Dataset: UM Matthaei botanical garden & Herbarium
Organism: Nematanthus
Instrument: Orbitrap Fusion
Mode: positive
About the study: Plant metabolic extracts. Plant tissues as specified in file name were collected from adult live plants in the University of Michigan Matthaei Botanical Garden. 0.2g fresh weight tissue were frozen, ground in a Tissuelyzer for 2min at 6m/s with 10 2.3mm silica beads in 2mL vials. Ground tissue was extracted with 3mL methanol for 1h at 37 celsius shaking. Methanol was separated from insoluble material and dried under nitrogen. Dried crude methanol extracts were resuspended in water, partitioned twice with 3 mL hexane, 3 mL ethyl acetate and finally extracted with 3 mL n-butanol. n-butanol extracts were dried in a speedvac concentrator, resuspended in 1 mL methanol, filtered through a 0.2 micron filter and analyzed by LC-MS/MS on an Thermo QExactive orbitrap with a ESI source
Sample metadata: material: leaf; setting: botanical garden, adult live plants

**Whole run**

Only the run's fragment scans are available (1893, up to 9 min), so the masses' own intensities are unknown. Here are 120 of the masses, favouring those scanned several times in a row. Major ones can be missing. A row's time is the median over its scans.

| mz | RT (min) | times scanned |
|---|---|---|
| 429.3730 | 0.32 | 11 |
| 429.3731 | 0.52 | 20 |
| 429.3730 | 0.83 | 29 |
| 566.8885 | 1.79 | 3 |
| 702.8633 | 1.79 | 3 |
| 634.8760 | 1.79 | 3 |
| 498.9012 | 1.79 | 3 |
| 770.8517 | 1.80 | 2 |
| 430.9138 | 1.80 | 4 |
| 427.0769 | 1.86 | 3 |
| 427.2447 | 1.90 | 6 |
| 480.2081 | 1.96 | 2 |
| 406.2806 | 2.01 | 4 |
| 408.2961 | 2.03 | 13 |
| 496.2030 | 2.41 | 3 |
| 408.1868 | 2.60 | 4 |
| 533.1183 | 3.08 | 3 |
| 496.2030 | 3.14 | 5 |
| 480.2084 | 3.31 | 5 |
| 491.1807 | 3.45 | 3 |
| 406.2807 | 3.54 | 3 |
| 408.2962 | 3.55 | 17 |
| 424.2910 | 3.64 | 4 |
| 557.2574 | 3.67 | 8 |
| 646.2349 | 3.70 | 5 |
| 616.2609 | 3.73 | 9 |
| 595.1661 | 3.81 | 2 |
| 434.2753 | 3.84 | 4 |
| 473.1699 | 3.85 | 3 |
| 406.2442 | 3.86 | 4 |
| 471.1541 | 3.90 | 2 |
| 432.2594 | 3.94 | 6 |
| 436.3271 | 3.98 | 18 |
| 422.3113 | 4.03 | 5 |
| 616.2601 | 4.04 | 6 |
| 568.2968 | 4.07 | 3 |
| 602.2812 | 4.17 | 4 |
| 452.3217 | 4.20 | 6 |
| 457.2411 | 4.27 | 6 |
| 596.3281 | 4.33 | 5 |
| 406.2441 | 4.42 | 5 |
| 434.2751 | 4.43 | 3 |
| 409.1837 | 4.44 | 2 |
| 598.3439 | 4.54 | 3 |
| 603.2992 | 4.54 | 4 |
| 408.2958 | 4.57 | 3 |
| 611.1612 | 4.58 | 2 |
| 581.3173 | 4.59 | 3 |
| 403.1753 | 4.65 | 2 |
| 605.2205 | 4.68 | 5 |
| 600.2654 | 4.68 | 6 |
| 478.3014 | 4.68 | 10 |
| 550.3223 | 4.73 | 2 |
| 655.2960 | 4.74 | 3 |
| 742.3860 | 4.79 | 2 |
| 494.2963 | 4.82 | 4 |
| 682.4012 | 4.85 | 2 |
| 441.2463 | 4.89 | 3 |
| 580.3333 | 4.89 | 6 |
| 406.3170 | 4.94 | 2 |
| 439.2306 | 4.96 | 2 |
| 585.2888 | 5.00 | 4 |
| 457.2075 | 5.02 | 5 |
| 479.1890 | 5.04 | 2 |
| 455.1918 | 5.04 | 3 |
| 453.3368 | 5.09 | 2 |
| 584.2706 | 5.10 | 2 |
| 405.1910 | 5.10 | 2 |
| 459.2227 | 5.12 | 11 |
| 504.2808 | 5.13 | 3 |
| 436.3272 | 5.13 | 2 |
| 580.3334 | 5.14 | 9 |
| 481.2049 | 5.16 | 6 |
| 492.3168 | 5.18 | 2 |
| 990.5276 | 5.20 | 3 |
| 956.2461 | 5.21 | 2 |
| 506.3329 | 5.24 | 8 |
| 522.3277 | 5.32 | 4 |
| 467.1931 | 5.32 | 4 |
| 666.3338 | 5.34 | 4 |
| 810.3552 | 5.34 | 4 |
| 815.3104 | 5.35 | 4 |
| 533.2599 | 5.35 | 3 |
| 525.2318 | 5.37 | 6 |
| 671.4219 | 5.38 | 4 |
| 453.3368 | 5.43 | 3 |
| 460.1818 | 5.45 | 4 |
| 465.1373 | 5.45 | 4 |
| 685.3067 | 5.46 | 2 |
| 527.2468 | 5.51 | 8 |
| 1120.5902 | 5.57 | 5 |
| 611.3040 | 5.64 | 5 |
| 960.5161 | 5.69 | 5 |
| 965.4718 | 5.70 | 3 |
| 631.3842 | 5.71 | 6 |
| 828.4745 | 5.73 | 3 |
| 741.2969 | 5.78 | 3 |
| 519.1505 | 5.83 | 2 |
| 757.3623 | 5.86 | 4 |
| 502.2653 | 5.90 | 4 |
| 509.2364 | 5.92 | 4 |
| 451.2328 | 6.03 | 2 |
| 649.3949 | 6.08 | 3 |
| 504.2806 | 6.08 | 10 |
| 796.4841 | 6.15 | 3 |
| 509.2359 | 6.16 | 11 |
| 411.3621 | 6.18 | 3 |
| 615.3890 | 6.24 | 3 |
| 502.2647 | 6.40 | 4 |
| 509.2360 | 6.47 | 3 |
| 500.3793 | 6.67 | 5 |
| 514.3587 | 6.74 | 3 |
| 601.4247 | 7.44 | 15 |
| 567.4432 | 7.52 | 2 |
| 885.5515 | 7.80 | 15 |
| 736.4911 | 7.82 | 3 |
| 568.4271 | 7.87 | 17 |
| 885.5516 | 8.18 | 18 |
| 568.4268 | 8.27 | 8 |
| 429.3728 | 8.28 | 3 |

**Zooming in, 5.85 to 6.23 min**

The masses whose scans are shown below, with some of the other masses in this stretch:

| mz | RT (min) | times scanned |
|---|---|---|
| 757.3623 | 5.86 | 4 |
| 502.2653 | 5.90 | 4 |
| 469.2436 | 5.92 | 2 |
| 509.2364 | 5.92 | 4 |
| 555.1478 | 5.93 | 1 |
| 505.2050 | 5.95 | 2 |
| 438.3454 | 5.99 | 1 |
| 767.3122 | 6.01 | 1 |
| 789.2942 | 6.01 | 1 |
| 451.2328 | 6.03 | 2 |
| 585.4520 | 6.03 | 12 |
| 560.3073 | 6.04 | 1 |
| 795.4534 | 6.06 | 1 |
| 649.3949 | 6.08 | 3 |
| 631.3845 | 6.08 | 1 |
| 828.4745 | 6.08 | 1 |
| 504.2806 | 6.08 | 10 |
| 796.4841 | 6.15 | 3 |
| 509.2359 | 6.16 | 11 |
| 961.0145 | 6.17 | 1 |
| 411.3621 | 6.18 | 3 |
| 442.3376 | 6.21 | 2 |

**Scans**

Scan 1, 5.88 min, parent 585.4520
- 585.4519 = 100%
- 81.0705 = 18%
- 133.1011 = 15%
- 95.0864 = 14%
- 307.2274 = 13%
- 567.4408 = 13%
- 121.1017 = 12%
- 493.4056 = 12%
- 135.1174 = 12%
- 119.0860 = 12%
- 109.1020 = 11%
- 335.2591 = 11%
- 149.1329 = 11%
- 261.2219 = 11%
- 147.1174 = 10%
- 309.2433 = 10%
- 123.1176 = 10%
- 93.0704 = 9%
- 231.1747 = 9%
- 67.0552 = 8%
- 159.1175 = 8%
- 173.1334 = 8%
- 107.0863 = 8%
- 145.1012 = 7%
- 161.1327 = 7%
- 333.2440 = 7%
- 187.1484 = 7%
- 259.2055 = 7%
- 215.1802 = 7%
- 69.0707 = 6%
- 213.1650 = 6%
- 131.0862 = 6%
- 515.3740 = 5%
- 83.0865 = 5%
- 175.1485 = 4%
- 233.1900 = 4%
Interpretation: Ion formula probably C37H61O5+.
Peak formulas, by exact mass:
  69.0707 = C5H9+
  81.0705 = C6H9+
  83.0865 = C6H11+
  93.0704 = C7H9+
  95.0864 = C7H11+
  107.0863 = C8H11+
  109.1020 = C8H13+
  119.0860 = C9H11+
  121.1017 = C9H13+
  123.1176 = C9H15+
  131.0862 = C10H11+
  133.1011 = C10H13+
  135.1174 = C10H15+
  145.1012 = C11H13+
  147.1174 = C11H15+
  149.1329 = C11H17+
  159.1175 = C12H15+
  161.1327 = C12H17+
  173.1334 = C13H17+
  175.1485 = C13H19+
  187.1484 = C14H19+
  215.1802 = C16H23+
  231.1747 = C16H23O+
  233.1900 = C16H25O+
  259.2055 = C18H27O+
  261.2219 = C18H29O+
  307.2274 = C19H31O3+
  309.2433 = C19H33O3+
  335.2591 = C21H35O3+
  493.4056 = C34H53O2+
  515.3740 = C32H51O5+
  567.4408 = C37H59O4+
  585.4519 = precursor

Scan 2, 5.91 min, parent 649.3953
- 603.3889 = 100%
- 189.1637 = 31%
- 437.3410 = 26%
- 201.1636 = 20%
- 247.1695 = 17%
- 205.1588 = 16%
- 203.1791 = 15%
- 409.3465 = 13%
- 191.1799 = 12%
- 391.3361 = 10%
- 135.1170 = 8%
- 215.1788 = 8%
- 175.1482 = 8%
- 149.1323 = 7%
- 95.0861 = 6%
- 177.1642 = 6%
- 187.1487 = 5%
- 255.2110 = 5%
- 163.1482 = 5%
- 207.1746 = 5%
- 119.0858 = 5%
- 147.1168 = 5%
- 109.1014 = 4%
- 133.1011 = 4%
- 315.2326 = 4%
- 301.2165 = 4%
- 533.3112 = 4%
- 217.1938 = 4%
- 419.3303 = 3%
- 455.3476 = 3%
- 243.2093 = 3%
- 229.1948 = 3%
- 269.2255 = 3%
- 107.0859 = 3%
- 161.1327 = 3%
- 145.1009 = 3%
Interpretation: [M+H]+ of C36H56O10; probably CC1(C)CCC2(C(=O)O)CCC3(C)C(=CCC4C5(C)CCC(OC6OC(C(=O)O)C(O)C(O)C6O)C(C)(CO)C5CCC43C)C2C1 or a near isomer. Estimated probability 0.82.
Structure candidates for C36H56O10 [M+H]+, most likely first:
  0.15 CC1(C)CCC2(C(=O)O)CCC3(C)C(=CCC4C5(C)CCC(OC6OC(C(=O)O)C(O)C(O)C6O)C(C)(CO)C5CCC43C)C2C1
  0.85 not listed
Peak formulas, by exact mass:
  95.0861 = C7H11+
  109.1014 = C8H13+
  119.0858 = C9H11+
  133.1011 = C10H13+
  135.1170 = C10H15+
  147.1168 = C11H15+
  149.1323 = C11H17+
  163.1482 = C12H19+
  175.1482 = C13H19+
  177.1642 = C13H21+
  187.1487 = C14H19+
  189.1637 = C14H21+
  191.1799 = C14H23+
  201.1636 = C15H21+
  203.1791 = C15H23+
  205.1588 = C14H21O+
  207.1746 = C14H23O+
  215.1788 = C16H23+
  247.1695 = C16H23O2+
  255.2110 = C19H27+
  301.2165 = C20H29O2+
  315.2326 = C21H31O2+
  391.3361 = C29H43+
  409.3465 = C29H45O+
  437.3410 = C30H45O2+
  603.3889 = C35H55O8+

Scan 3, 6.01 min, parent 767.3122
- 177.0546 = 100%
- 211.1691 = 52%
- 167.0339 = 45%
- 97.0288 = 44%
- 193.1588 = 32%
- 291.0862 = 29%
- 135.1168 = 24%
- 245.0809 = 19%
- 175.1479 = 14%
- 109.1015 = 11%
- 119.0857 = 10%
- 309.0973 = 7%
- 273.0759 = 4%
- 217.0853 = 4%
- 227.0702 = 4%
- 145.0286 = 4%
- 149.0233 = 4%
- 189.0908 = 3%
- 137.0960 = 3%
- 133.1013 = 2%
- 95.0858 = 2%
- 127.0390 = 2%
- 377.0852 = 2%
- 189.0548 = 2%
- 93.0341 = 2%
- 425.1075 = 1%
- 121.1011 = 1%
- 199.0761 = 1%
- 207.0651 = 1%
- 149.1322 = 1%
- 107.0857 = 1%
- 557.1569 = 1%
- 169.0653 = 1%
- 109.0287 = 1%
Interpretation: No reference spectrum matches. No confident formula. Fragments with one fitting formula: 135.1168 C10H15+, 119.0857 C9H11+, 109.1015 C8H13+, 97.0288 C5H5O2+.

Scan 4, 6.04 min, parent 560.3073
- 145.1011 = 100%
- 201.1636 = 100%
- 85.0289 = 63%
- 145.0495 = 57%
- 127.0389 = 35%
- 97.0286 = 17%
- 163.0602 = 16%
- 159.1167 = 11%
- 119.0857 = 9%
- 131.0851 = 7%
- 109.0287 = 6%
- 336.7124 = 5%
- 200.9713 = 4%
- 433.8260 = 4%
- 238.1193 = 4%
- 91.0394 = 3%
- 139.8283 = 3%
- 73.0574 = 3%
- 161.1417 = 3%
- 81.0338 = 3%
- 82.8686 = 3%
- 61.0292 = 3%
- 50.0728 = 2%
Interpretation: C27H46NO11+; most likely C27H42O11 as [M+NH4]+. No structure assigned. Estimated probability 1.00.
Peak formulas, by exact mass:
  85.0289 = C4H5O2+
  97.0286 = C5H5O2+
  109.0287 = C6H5O2+
  119.0857 = C9H11+
  127.0389 = C6H7O3+
  131.0851 = C10H11+
  145.0495 = C6H9O4+
  145.1011 = C11H13+
  159.1167 = C12H15+
  163.0602 = C6H11O5+
  201.1636 = C15H21+

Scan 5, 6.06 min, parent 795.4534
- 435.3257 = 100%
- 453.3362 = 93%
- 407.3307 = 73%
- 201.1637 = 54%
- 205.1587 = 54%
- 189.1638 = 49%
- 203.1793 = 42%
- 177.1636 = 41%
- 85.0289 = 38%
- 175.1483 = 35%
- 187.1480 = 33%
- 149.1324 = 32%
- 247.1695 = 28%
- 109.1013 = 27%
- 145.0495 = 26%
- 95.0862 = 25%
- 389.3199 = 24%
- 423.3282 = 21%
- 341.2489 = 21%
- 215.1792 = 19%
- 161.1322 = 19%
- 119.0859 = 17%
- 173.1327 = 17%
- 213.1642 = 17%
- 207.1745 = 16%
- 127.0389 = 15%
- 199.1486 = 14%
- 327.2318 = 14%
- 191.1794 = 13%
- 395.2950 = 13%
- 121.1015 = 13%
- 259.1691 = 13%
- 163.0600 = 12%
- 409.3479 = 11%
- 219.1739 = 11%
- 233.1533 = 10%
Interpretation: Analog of (3beta,5xi,9xi)-3-{[2-O-(beta-D-Glucopyranosyl)-beta-D-glucopyranosyl]oxy}-23-hydroxyolean-12-en-28-oic acid (CC1(C)CCC2(C(=O)O)CCC3(C)C(=CCC4C5(C)CCC(OC6OC(CO)C(O)C(O)C6OC6OC(CO)C(O)C(O)C6O)C(C)(CO)C5CCC43C)C2C1); mass difference -2.0157, -H2. Formula C42H66O14, [M+H]+. The formula is firmer than the structure.
Peak formulas, by exact mass:
  85.0289 = C4H5O2+
  95.0862 = C7H11+
  109.1013 = C8H13+
  119.0859 = C9H11+
  121.1015 = C9H13+
  127.0389 = C6H7O3+
  145.0495 = C6H9O4+
  149.1324 = C11H17+
  161.1322 = C12H17+
  163.0600 = C6H11O5+
  173.1327 = C13H17+
  175.1483 = C13H19+
  177.1636 = C13H21+
  187.1480 = C14H19+
  189.1638 = C14H21+
  191.1794 = C14H23+
  199.1486 = C15H19+
  201.1637 = C15H21+
  203.1793 = C15H23+
  205.1587 = C14H21O+
  207.1745 = C14H23O+
  213.1642 = C16H21+
  215.1792 = C16H23+
  219.1739 = C15H23O+
  233.1533 = C15H21O2+
  247.1695 = C16H23O2+
  259.1691 = C17H23O2+
  389.3199 = C29H41+
  395.2950 = C27H39O2+
  407.3307 = C29H43O+
  409.3479 = C29H45O+
  435.3257 = C30H43O2+
  453.3362 = C30H45O3+

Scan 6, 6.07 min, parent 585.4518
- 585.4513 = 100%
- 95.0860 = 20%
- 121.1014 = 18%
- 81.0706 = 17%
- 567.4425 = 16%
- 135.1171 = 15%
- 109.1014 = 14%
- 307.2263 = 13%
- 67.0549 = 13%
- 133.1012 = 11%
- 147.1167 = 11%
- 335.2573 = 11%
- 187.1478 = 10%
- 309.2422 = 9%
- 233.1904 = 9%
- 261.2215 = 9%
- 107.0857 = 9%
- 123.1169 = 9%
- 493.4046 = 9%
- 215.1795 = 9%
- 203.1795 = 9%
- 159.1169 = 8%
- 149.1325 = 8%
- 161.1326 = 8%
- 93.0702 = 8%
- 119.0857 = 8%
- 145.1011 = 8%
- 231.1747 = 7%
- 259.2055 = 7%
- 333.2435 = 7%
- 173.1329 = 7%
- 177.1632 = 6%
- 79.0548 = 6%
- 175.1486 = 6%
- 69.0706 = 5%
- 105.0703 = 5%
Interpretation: Ion formula probably C37H61O5+.
Peak formulas, by exact mass:
  67.0549 = C5H7+
  69.0706 = C5H9+
  79.0548 = C6H7+
  81.0706 = C6H9+
  93.0702 = C7H9+
  95.0860 = C7H11+
  105.0703 = C8H9+
  107.0857 = C8H11+
  109.1014 = C8H13+
  119.0857 = C9H11+
  121.1014 = C9H13+
  123.1169 = C9H15+
  133.1012 = C10H13+
  135.1171 = C10H15+
  145.1011 = C11H13+
  147.1167 = C11H15+
  149.1325 = C11H17+
  159.1169 = C12H15+
  161.1326 = C12H17+
  173.1329 = C13H17+
  175.1486 = C13H19+
  177.1632 = C13H21+
  187.1478 = C14H19+
  203.1795 = C15H23+
  215.1795 = C16H23+
  231.1747 = C16H23O+
  233.1904 = C16H25O+
  259.2055 = C18H27O+
  261.2215 = C18H29O+
  307.2263 = C19H31O3+
  309.2422 = C19H33O3+
  333.2435 = C21H33O3+
  335.2573 = C21H35O3+
  493.4046 = C34H53O2+
  567.4425 = C37H59O4+
  585.4513 = precursor

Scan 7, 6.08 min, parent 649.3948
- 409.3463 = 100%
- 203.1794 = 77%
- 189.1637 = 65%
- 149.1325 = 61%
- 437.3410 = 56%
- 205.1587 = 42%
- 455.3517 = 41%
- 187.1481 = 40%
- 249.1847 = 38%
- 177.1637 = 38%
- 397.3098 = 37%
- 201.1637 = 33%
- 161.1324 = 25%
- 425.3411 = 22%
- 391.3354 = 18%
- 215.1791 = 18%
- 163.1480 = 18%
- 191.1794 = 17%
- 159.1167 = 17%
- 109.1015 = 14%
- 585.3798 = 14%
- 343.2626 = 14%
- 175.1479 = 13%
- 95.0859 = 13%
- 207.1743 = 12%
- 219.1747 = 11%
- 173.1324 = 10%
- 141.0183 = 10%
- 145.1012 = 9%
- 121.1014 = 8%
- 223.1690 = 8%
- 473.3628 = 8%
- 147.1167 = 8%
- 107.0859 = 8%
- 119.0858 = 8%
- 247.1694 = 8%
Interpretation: [M+H]+ of C36H56O10; probably CC1(C)CCC2(C(=O)O)CCC3(C)C(=CCC4C5(C)CCC(OC6OC(C(=O)O)C(O)C(O)C6O)C(C)(CO)C5CCC43C)C2C1 or a near isomer. Estimated probability 0.90. Likely class: Prenol lipids.
Structure candidates for C36H56O10 [M+H]+, most likely first:
  0.47 CC1(C)CCC2(C(=O)O)CCC3(C)C(=CCC4C5(C)CCC(OC6OC(C(=O)O)C(O)C(O)C6O)C(C)(CO)C5CCC43C)C2C1
  0.53 not listed
Peak formulas, by exact mass:
  95.0859 = C7H11+
  107.0859 = C8H11+
  109.1015 = C8H13+
  119.0858 = C9H11+
  121.1014 = C9H13+
  141.0183 = C6H5O4+
  145.1012 = C11H13+
  147.1167 = C11H15+
  149.1325 = C11H17+
  159.1167 = C12H15+
  161.1324 = C12H17+
  163.1480 = C12H19+
  173.1324 = C13H17+
  175.1479 = C13H19+
  177.1637 = C13H21+
  187.1481 = C14H19+
  189.1637 = C14H21+
  191.1794 = C14H23+
  201.1637 = C15H21+
  203.1794 = C15H23+
  205.1587 = C14H21O+
  207.1743 = C14H23O+
  215.1791 = C16H23+
  219.1747 = C15H23O+
  223.1690 = C14H23O2+
  247.1694 = C16H23O2+
  249.1847 = C16H25O2+
  343.2626 = C23H35O2+
  391.3354 = C29H43+
  397.3098 = C27H41O2+
  409.3463 = C29H45O+
  425.3411 = C29H45O2+
  437.3410 = C30H45O2+
  455.3517 = C30H47O3+
  473.3628 = C30H49O4+
  585.3798 = C35H53O7+

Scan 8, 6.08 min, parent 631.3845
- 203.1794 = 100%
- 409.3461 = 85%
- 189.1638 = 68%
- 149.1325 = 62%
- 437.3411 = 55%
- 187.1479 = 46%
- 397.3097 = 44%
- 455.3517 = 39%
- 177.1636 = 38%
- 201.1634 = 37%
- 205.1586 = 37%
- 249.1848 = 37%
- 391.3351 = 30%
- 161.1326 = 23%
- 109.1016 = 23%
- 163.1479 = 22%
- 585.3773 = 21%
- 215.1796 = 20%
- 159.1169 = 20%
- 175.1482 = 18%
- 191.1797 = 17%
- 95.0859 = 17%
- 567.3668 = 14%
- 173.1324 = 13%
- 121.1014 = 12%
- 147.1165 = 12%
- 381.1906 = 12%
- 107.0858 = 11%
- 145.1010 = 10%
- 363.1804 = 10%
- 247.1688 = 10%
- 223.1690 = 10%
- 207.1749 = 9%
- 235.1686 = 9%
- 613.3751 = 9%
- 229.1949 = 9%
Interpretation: Appears at about the same time as scan 2, and together they fit one molecule, C36H56O10, as [M+H]+ there and [M+H-H2O]+ here. [M+H-H2O]+ of C36H56O10; a weak lead is CC1(C)CCC2(C(=O)O)CCC3(C)C(=CCC4C5(C)CCC(OC6OC(C(=O)O)C(O)C(O)C6O)C(C)(CO)C5CCC43C)C2C1 or something close to it. Estimated probability 0.57.
Structure candidates for C36H56O10 [M+H-H2O]+, most likely first:
  0.27 CC1(C)CCC2(C(=O)O)CCC3(C)C(=CCC4C5(C)CCC(OC6OC(C(=O)O)C(O)C(O)C6O)C(C)(CO)C5CCC43C)C2C1
  0.73 not listed
Peak formulas, by exact mass:
  95.0859 = C7H11+
  107.0858 = C8H11+
  109.1016 = C8H13+
  121.1014 = C9H13+
  145.1010 = C11H13+
  147.1165 = C11H15+
  149.1325 = C11H17+
  159.1169 = C12H15+
  161.1326 = C12H17+
  163.1479 = C12H19+
  173.1324 = C13H17+
  175.1482 = C13H19+
  177.1636 = C13H21+
  187.1479 = C14H19+
  189.1638 = C14H21+
  191.1797 = C14H23+
  201.1634 = C15H21+
  203.1794 = C15H23+
  205.1586 = C14H21O+
  207.1749 = C14H23O+
  215.1796 = C16H23+
  223.1690 = C14H23O2+
  229.1949 = C17H25+
  235.1686 = C15H23O2+
  247.1688 = C16H23O2+
  249.1848 = C16H25O2+
  363.1804 = C20H27O6+
  381.1906 = C20H29O7+
  391.3351 = C29H43+
  397.3097 = C27H41O2+
  409.3461 = C29H45O+
  437.3411 = C30H45O2+
  455.3517 = C30H47O3+
  567.3668 = C35H51O6+
  585.3773 = C35H53O7+
  613.3751 = C36H53O8+

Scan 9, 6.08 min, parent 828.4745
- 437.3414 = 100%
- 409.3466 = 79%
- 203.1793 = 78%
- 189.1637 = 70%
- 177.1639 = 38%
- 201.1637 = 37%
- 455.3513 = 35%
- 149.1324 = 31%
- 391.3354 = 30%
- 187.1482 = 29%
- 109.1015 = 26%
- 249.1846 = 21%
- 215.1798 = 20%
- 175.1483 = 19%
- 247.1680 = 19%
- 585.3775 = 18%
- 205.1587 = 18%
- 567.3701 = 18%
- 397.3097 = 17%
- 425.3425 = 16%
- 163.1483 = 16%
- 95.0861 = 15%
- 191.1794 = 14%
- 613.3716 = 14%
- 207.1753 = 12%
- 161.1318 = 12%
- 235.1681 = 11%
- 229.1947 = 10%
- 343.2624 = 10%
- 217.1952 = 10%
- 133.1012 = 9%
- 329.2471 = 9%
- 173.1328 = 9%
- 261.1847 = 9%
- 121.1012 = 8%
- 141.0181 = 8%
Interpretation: [M+NH4]+ of C42H66O15; a weak lead is Spinasaponin B, CC1(C)CCC2(C(=O)O)CCC3(C)C(=CCC4C5(C)CCC(OC6OC(C(=O)O)C(O)C(OC7OC(CO)C(O)C(O)C7O)C6O)C(C)(CO)C5CCC43C)C2C1 or something close to it. Estimated probability 0.62. Likely class: Prenol lipids.
Peak formulas, by exact mass:
  95.0861 = C7H11+
  109.1015 = C8H13+
  121.1012 = C9H13+
  133.1012 = C10H13+
  141.0181 = C6H5O4+
  149.1324 = C11H17+
  161.1318 = C12H17+
  163.1483 = C12H19+
  173.1328 = C13H17+
  175.1483 = C13H19+
  177.1639 = C13H21+
  187.1482 = C14H19+
  189.1637 = C14H21+
  191.1794 = C14H23+
  201.1637 = C15H21+
  203.1793 = C15H23+
  205.1587 = C14H21O+
  215.1798 = C16H23+
  217.1952 = C16H25+
  229.1947 = C17H25+
  249.1846 = C16H25O2+
  261.1847 = C17H25O2+
  329.2471 = C22H33O2+
  343.2624 = C23H35O2+
  391.3354 = C29H43+
  397.3097 = C27H41O2+
  409.3466 = C29H45O+
  425.3425 = C29H45O2+
  437.3414 = C30H45O2+
  455.3513 = C30H47O3+
  585.3775 = C35H53O7+

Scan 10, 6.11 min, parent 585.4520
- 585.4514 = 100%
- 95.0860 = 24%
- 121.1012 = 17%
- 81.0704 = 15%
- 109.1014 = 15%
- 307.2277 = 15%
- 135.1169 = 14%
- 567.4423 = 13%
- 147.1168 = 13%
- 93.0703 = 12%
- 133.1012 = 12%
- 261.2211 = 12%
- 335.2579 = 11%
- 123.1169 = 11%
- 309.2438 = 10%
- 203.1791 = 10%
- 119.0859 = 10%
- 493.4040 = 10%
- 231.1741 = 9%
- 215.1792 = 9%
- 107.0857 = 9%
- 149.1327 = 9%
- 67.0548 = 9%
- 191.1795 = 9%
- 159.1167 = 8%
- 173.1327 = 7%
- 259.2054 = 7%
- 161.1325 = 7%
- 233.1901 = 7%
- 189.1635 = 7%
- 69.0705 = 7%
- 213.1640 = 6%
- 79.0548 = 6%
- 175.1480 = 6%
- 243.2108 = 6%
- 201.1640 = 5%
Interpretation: Ion formula probably C37H61O5+.
Peak formulas, by exact mass:
  67.0548 = C5H7+
  69.0705 = C5H9+
  79.0548 = C6H7+
  81.0704 = C6H9+
  93.0703 = C7H9+
  95.0860 = C7H11+
  107.0857 = C8H11+
  109.1014 = C8H13+
  119.0859 = C9H11+
  121.1012 = C9H13+
  123.1169 = C9H15+
  133.1012 = C10H13+
  135.1169 = C10H15+
  147.1168 = C11H15+
  149.1327 = C11H17+
  159.1167 = C12H15+
  161.1325 = C12H17+
  173.1327 = C13H17+
  175.1480 = C13H19+
  189.1635 = C14H21+
  191.1795 = C14H23+
  201.1640 = C15H21+
  203.1791 = C15H23+
  213.1640 = C16H21+
  215.1792 = C16H23+
  231.1741 = C16H23O+
  233.1901 = C16H25O+
  243.2108 = C18H27+
  259.2054 = C18H27O+
  261.2211 = C18H29O+
  307.2277 = C19H31O3+
  335.2579 = C21H35O3+
  493.4040 = C34H53O2+
  567.4423 = C37H59O4+
  585.4514 = precursor

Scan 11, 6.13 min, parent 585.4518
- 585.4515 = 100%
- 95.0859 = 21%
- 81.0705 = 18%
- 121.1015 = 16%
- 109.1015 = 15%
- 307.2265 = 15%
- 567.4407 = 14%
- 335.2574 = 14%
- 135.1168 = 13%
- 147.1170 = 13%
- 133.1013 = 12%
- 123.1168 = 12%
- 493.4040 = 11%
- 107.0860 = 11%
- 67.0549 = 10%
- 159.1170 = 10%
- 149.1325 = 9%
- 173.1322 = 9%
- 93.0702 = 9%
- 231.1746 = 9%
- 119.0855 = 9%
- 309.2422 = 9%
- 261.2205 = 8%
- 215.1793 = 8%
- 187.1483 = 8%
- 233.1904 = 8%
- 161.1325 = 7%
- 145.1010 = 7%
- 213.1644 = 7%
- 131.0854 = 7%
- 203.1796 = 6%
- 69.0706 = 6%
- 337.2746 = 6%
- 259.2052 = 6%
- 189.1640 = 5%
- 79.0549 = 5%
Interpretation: Ion formula probably C37H61O5+.
Peak formulas, by exact mass:
  67.0549 = C5H7+
  69.0706 = C5H9+
  79.0549 = C6H7+
  81.0705 = C6H9+
  93.0702 = C7H9+
  95.0859 = C7H11+
  107.0860 = C8H11+
  109.1015 = C8H13+
  119.0855 = C9H11+
  121.1015 = C9H13+
  123.1168 = C9H15+
  131.0854 = C10H11+
  133.1013 = C10H13+
  135.1168 = C10H15+
  145.1010 = C11H13+
  147.1170 = C11H15+
  149.1325 = C11H17+
  159.1170 = C12H15+
  161.1325 = C12H17+
  173.1322 = C13H17+
  187.1483 = C14H19+
  189.1640 = C14H21+
  203.1796 = C15H23+
  213.1644 = C16H21+
  215.1793 = C16H23+
  231.1746 = C16H23O+
  233.1904 = C16H25O+
  259.2052 = C18H27O+
  261.2205 = C18H29O+
  307.2265 = C19H31O3+
  309.2422 = C19H33O3+
  335.2574 = C21H35O3+
  337.2746 = C21H37O3+
  493.4040 = C34H53O2+
  567.4407 = C37H59O4+
  585.4515 = precursor

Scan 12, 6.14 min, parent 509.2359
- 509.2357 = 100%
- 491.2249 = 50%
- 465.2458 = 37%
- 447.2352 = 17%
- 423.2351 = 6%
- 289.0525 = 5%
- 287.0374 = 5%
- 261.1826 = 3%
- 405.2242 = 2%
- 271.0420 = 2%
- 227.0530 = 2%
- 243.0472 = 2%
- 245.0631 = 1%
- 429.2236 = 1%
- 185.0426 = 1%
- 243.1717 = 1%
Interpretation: C24H38NaO10+; most likely C24H38O10 as [M+Na]+. No structure assigned. Estimated probability 0.98.
Peak formulas, by exact mass:
  261.1826 = C15H26NaO2+
  271.0420 = C9H12NaO8+
  287.0374 = C9H12NaO9+
  289.0525 = C9H14NaO9+
  405.2242 = C21H34NaO6+
  423.2351 = C21H36NaO7+
  447.2352 = C23H36NaO7+
  465.2458 = C23H38NaO8+
  491.2249 = C24H36NaO9+
  509.2357 = precursor

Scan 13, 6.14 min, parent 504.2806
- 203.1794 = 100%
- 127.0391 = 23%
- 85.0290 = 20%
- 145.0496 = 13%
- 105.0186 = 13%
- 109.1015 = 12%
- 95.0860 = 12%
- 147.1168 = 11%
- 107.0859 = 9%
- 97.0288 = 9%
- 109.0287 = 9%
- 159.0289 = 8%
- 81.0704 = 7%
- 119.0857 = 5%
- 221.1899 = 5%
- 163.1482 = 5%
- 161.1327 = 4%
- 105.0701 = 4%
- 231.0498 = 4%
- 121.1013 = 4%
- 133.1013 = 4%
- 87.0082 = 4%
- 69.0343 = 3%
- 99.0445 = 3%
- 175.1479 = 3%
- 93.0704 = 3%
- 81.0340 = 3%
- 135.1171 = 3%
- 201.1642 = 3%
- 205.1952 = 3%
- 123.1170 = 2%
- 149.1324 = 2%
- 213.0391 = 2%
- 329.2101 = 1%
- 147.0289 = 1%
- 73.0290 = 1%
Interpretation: Appears at about the same time as scan 12, and the two masses fit one molecule, C24H38O10, as [M+Na]+ there and [M+NH4]+ here. That would make the ion C24H42NO10+.
Peak formulas, by exact mass:
  81.0704 = C6H9+
  85.0290 = C4H5O2+
  95.0860 = C7H11+
  97.0288 = C5H5O2+
  105.0186 = C3H5O4+
  105.0701 = C8H9+
  107.0859 = C8H11+
  109.0287 = C6H5O2+
  109.1015 = C8H13+
  119.0857 = C9H11+
  127.0391 = C6H7O3+
  145.0496 = C6H9O4+
  147.1168 = C11H15+
  159.0289 = C6H7O5+
  161.1327 = C12H17+
  163.1482 = C12H19+
  203.1794 = C15H23+
  221.1899 = C15H25O+
  231.0498 = C9H11O7+

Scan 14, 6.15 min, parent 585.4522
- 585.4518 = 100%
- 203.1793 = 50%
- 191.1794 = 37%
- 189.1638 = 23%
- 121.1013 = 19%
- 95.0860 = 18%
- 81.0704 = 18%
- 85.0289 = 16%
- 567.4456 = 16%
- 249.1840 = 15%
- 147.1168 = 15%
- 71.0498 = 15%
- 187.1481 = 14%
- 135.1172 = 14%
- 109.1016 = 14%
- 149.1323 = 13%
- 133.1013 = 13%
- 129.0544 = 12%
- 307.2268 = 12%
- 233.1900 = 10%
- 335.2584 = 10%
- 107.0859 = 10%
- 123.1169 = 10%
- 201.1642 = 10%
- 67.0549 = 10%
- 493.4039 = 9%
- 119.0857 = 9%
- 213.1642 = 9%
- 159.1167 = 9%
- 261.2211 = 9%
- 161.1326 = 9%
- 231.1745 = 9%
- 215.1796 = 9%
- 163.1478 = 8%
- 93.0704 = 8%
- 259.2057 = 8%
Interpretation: Ion formula probably C37H61O5+. Estimated probability 0.65.
Peak formulas, by exact mass:
  67.0549 = C5H7+
  71.0498 = C4H7O+
  81.0704 = C6H9+
  85.0289 = C4H5O2+
  93.0704 = C7H9+
  95.0860 = C7H11+
  107.0859 = C8H11+
  109.1016 = C8H13+
  119.0857 = C9H11+
  121.1013 = C9H13+
  123.1169 = C9H15+
  129.0544 = C6H9O3+
  133.1013 = C10H13+
  135.1172 = C10H15+
  147.1168 = C11H15+
  149.1323 = C11H17+
  159.1167 = C12H15+
  161.1326 = C12H17+
  163.1478 = C12H19+
  187.1481 = C14H19+
  189.1638 = C14H21+
  191.1794 = C14H23+
  201.1642 = C15H21+
  203.1793 = C15H23+
  213.1642 = C16H21+
  215.1796 = C16H23+
  231.1745 = C16H23O+
  233.1900 = C16H25O+
  249.1840 = C16H25O2+
  259.2057 = C18H27O+
  261.2211 = C18H29O+
  307.2268 = C19H31O3+
  335.2584 = C21H35O3+
  493.4039 = C34H53O2+
  585.4518 = precursor

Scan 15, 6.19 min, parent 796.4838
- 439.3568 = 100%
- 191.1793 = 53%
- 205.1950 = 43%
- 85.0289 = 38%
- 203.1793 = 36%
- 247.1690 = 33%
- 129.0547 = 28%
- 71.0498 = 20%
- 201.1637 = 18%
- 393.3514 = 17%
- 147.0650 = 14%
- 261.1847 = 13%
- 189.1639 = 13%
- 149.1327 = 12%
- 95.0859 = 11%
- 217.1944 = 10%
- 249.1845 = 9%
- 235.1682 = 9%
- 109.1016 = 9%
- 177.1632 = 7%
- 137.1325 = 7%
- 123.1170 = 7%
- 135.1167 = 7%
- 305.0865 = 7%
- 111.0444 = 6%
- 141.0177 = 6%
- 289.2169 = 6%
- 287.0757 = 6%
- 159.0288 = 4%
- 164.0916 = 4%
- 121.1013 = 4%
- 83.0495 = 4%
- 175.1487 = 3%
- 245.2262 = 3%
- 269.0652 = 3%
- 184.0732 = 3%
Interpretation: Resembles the [M+NH4]+ spectrum of Zingibroside R1 (CC1(C)CCC2(C(=O)O)CCC3(C)C(=CCC4C5(C)CCC(OC6OC(C(=O)O)C(O)C(O)C6OC6OC(CO)C(O)C(O)C6O)C(C)(C)C5CCC43C)C2C1, m/z 812.4791); the precursor differs by -O. Likely C42H66O13, observed as [M+NH4]+. Most simply one oxygen fewer (a deoxy form), position undetermined. The formula is firmer than the structure.
Peak formulas, by exact mass:
  85.0289 = C4H5O2+
  95.0859 = C7H11+
  109.1016 = C8H13+
  111.0444 = C6H7O2+
  121.1013 = C9H13+
  123.1170 = C9H15+
  129.0547 = C6H9O3+
  135.1167 = C10H15+
  137.1325 = C10H17+
  141.0177 = C6H5O4+
  147.0650 = C6H11O4+
  149.1327 = C11H17+
  159.0288 = C6H7O5+
  175.1487 = C13H19+
  177.1632 = C13H21+
  189.1639 = C14H21+
  191.1793 = C14H23+
  201.1637 = C15H21+
  203.1793 = C15H23+
  205.1950 = C15H25+
  217.1944 = C16H25+
  235.1682 = C15H23O2+
  245.2262 = C18H29+
  247.1690 = C16H23O2+
  249.1845 = C16H25O2+
  261.1847 = C17H25O2+
  305.0865 = C12H17O9+
  393.3514 = C29H45+
  439.3568 = C30H47O2+

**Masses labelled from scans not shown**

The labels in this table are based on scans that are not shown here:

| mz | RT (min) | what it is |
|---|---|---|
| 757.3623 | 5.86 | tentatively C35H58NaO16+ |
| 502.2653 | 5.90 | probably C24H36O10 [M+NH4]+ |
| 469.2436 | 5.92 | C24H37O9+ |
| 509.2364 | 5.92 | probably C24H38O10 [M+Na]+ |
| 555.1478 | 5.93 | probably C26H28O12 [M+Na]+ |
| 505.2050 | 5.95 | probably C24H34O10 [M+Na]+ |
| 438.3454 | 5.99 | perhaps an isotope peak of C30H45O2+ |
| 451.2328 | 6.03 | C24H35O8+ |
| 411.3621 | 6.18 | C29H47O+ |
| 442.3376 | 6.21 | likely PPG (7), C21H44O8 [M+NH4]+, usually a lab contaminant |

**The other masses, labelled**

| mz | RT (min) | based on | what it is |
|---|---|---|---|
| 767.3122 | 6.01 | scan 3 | no label |
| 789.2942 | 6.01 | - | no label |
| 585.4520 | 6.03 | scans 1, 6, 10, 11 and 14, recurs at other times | tentatively C37H61O5+ (perhaps background, or a peak's tail) |
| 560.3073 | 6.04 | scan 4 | probably C27H42O11 [M+NH4]+ |
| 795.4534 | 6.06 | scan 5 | probably C42H66O14 [M+H]+ |
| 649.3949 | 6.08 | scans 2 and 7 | likely CC1(C)CCC2(C(=O)O)CCC3(C)C(=CCC4C5(C)CCC(OC6OC(C(=O)O)C(O)C(O)C6O)C(C)(CO)C5CCC43C)C2C1 or an isomer, C36H56O10 [M+H]+ |
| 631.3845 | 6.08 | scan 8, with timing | probably [M+H-H2O]+ of the molecule that gives 649.3949 (C36H56O10) |
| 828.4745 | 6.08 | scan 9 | tentatively Spinasaponin B or an isomer, C42H66O15 [M+NH4]+ |
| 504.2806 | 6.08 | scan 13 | probably C24H38O10 [M+NH4]+ |
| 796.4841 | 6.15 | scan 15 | probably C42H66O13 [M+NH4]+ |
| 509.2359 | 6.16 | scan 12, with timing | probably [M+Na]+ of the molecule that gives 504.2806 (C24H38O10) |
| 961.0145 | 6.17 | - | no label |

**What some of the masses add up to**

- At 6.08 min, 2 masses probably come from one molecule, likely CC1(C)CCC2(C(=O)O)CCC3(C)C(=CCC4C5(C)CCC(OC6OC(C(=O)O)C(O)C(O)C6O)C(C)(CO)C5CCC43C)C2C1 or an isomer (C36H56O10): 649.3949 [M+H]+ and 631.3845 [M+H-H2O]+.
- At 6.08 min, 2 masses probably come from one molecule, C24H38O10: 504.2806 [M+NH4]+ and 509.2359 [M+Na]+.